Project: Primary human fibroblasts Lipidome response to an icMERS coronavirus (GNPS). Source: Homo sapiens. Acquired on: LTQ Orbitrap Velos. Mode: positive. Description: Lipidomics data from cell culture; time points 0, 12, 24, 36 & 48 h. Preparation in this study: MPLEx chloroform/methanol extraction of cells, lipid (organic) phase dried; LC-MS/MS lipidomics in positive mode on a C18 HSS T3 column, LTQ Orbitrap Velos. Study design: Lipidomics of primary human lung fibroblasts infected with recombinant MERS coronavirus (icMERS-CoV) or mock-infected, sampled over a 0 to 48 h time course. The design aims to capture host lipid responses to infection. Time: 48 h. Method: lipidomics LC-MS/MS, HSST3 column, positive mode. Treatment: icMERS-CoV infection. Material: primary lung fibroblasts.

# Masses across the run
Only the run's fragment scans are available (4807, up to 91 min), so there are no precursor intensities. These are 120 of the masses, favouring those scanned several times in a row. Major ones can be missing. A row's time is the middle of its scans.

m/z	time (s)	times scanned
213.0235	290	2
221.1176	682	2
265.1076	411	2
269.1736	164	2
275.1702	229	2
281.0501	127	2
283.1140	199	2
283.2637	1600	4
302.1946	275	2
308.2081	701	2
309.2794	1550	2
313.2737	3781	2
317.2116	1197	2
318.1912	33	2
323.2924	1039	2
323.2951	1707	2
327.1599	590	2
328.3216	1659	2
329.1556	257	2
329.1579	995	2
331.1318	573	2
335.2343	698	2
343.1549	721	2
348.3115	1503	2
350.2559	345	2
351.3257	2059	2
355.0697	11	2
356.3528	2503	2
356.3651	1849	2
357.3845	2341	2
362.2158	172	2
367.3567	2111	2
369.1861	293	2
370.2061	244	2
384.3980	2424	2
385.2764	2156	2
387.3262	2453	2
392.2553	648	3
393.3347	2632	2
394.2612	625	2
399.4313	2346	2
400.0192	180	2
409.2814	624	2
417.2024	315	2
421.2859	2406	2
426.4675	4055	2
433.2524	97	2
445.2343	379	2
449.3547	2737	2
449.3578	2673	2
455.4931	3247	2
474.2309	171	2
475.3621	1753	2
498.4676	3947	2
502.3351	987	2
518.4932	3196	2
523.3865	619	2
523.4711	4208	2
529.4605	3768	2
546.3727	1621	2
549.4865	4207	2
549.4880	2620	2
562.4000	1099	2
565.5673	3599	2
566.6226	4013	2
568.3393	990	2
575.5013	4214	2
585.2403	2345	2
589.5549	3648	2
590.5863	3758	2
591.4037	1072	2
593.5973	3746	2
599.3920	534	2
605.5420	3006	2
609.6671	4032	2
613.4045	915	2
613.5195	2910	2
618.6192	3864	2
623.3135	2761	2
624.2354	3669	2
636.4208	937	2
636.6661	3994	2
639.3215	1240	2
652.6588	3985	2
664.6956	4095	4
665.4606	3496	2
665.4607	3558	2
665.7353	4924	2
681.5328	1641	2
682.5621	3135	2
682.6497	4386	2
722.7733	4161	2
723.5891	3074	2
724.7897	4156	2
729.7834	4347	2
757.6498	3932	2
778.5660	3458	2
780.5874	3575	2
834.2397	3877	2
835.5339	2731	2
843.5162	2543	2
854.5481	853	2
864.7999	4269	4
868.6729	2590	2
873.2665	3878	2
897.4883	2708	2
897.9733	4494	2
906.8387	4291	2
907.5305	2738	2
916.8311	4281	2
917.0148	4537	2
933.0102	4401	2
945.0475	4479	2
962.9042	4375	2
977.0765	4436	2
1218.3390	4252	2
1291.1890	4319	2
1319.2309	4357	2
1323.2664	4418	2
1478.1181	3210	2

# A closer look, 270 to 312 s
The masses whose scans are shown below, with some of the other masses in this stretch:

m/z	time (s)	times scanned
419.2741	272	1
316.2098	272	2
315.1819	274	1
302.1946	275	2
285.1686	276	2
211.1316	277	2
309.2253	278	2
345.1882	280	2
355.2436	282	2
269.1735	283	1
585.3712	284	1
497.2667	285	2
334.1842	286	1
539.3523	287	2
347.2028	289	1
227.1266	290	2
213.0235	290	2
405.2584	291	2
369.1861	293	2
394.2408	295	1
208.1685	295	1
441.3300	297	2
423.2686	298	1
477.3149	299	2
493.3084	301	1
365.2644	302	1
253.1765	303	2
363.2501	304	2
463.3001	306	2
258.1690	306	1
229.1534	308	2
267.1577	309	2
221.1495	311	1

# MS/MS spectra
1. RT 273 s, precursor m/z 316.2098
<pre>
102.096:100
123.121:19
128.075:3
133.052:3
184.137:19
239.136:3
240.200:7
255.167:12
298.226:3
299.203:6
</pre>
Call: Ion formula C16H30NO5+; adduct and structure open. A better scan would help confirm this. Some main peaks are unassigned, so the spectrum may be mixed.

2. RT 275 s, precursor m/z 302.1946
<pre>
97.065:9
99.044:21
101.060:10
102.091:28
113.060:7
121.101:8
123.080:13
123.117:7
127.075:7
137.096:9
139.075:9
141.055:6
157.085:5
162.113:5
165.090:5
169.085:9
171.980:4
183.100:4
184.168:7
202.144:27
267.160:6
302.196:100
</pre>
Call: Likely formula C15H27NO5 ([M+H]+, ion C15H28NO5+).

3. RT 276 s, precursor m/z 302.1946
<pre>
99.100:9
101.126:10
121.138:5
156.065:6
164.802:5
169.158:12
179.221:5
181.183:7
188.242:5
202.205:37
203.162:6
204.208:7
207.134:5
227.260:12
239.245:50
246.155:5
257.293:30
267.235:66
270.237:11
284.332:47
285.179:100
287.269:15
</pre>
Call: Tentative composition C15H28NO5+. A better scan would help confirm this. Some main peaks are unassigned, so the spectrum may be mixed.

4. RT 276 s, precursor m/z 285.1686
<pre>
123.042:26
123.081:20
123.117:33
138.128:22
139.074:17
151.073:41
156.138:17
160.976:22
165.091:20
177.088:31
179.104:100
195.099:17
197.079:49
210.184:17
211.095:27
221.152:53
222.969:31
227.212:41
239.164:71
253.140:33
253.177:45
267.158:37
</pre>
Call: Precursor loses H2O to 267.158, CH2O2 to 239.164, CH2O2 + H2O to 221.152, C6H10O5 to 123.117. Fragments with one fitting formula: 138.128 C9H16N+, 123.117 C9H15+.

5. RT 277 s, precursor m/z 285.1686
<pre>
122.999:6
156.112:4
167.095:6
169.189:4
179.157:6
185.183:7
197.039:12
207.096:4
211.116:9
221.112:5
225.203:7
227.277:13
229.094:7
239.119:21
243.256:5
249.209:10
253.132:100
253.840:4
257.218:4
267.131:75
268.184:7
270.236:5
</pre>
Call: Tentative composition C15H25O5+. A better scan would help confirm this. Some main peaks are unassigned, so the spectrum may be mixed.

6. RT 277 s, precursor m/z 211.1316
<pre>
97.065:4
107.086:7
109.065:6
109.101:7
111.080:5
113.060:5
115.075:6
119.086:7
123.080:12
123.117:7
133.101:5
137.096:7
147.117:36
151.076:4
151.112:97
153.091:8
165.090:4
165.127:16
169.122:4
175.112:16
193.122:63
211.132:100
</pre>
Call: Ion formula C12H19O3+; adduct and structure open.

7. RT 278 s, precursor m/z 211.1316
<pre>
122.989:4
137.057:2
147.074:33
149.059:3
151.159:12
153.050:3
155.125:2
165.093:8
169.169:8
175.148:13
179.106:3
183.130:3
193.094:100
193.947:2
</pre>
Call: Ion formula C12H19O3+; adduct and structure open. A better scan would help confirm this. Some main peaks are unassigned, so the spectrum may be mixed.

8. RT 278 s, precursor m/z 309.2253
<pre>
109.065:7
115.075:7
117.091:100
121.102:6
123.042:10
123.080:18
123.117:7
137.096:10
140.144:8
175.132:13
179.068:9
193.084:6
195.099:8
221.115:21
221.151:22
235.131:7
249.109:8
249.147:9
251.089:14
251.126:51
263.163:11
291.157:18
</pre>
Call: Tentative composition C15H33O6+. A better scan would help confirm this.

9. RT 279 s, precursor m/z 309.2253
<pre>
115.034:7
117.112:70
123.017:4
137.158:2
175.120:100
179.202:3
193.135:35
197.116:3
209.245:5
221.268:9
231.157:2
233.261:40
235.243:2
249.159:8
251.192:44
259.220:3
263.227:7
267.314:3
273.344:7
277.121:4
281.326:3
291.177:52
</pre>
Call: Tentative composition C15H33O6+. A better scan would help confirm this. Some main peaks are unassigned, so the spectrum may be mixed.

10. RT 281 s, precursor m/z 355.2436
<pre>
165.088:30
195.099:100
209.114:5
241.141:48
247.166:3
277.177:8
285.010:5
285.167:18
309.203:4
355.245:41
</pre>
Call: Candidate ion formulas, none certain: C15H35N2O7+ 0.11.

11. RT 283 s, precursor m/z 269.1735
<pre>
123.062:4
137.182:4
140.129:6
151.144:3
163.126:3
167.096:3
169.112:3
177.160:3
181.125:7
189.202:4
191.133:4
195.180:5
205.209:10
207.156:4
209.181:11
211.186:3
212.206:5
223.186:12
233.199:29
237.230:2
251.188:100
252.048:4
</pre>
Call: Tentative composition C15H25O4+. A better scan would help confirm this. Some main peaks are unassigned, so the spectrum may be mixed.

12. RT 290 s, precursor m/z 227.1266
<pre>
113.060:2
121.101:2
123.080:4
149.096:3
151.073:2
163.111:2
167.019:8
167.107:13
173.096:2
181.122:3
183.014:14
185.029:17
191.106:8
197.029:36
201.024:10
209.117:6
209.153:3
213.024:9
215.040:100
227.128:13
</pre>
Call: Precursor loses C2H4O2 to 167.107. Ion formula C12H19O4+; adduct and structure open. A better scan would help confirm this. Some main peaks are unassigned, so the spectrum may be mixed.

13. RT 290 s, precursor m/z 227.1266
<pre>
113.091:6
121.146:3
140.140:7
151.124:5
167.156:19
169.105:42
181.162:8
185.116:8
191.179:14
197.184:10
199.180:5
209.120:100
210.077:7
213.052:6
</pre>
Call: Ion formula C12H19O4+; adduct and structure open. A better scan would help confirm this.

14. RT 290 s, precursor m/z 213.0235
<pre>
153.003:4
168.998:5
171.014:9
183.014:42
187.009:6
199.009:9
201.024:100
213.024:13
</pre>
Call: Precursor loses CH2O to 183.014. Candidate ion formulas, none certain: C6H13O4S2+ 0.31.

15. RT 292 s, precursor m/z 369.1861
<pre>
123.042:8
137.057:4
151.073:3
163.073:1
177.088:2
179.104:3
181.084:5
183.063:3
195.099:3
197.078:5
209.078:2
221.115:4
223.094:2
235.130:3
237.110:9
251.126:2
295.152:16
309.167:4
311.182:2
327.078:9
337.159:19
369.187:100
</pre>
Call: Precursor loses CH4O to 337.159, C2H4O2 to 309.167.

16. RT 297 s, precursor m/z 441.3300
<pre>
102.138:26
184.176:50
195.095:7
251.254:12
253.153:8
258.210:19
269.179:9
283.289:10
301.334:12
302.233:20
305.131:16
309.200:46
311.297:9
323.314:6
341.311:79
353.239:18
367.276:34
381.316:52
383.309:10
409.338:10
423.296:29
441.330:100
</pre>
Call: Tentative composition C24H45N2O5+. A better scan would help confirm this.

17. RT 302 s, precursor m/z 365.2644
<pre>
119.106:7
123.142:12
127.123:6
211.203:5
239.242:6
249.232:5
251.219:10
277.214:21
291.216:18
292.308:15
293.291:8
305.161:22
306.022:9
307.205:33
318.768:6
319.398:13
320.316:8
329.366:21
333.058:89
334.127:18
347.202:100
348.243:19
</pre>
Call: Fragments with one fitting formula: 127.123 C7H15N2+, 119.106 C6H15O2+.

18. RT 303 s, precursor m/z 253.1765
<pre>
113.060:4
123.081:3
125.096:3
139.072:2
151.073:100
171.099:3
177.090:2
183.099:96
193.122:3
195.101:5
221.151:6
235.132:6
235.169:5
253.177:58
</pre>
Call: Candidate ion formulas, none certain: C10H25N2O5+ 0.11.

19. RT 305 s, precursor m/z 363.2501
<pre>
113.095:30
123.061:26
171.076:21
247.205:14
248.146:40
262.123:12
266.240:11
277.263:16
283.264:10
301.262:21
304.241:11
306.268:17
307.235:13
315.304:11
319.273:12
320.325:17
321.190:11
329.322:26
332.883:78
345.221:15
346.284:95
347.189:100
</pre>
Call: No confident match or formula.

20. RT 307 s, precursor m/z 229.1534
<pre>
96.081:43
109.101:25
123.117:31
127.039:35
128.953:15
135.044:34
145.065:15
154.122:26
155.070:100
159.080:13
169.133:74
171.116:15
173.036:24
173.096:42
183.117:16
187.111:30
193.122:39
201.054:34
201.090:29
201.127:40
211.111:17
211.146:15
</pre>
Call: Precursor loses C2H4O2 to 169.133, C2H5NO2 to 154.122. Tentative composition C11H21N2O3+. The call may need more than this one scan.

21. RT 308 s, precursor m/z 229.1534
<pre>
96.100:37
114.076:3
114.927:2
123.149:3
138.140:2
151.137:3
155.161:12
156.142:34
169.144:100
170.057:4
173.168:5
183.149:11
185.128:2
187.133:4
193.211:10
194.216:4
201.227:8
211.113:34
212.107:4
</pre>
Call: Tentative composition C11H21N2O3+. A better scan would help confirm this. Some main peaks are unassigned, so the spectrum may be mixed.

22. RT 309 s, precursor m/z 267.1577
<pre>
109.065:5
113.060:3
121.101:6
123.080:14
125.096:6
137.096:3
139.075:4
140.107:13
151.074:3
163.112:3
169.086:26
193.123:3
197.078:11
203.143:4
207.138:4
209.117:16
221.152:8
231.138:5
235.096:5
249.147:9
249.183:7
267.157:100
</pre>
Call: Precursor loses H2O to 249.147, 2 H2O to 231.138, CH2O2 to 221.152, C6H10O4 to 121.101. Likely formula C15H22O4 ([M+H]+, ion C15H23O4+).

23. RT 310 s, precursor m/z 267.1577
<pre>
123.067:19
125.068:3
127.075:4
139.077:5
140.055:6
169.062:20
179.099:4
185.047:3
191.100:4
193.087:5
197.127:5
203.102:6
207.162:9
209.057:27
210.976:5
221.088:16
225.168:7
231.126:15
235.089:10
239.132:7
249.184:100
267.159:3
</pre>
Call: Tentative composition C15H23O4+. A better scan would help confirm this. Some main peaks are unassigned, so the spectrum may be mixed.

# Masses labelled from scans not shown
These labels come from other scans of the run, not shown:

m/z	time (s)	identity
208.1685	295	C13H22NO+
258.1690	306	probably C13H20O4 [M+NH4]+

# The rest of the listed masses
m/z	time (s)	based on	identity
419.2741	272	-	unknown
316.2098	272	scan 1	probably C16H30NO5+ (the spectrum may be mixed)
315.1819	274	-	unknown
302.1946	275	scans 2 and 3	probably C15H27NO5 [M+H]+
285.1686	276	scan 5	tentatively C15H25O5+ (the spectrum may be mixed)
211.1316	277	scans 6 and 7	C12H19O3+
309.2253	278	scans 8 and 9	tentatively C15H33O6+
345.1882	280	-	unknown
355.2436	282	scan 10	unknown
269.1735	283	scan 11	tentatively C15H25O4+ (the spectrum may be mixed)
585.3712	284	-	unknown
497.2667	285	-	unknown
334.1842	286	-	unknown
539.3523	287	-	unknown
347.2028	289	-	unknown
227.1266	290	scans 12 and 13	probably C12H19O4+ (the spectrum may be mixed)
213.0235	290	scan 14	unknown
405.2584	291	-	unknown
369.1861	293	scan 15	unknown
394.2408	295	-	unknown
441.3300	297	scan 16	tentatively C24H45N2O5+
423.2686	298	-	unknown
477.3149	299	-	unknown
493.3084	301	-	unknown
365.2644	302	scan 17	unknown
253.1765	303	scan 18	unknown
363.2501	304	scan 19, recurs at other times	unknown (perhaps background, or a peak's tail)
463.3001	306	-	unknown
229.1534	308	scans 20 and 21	tentatively C11H21N2O3+
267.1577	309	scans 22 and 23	probably C15H22O4 [M+H]+
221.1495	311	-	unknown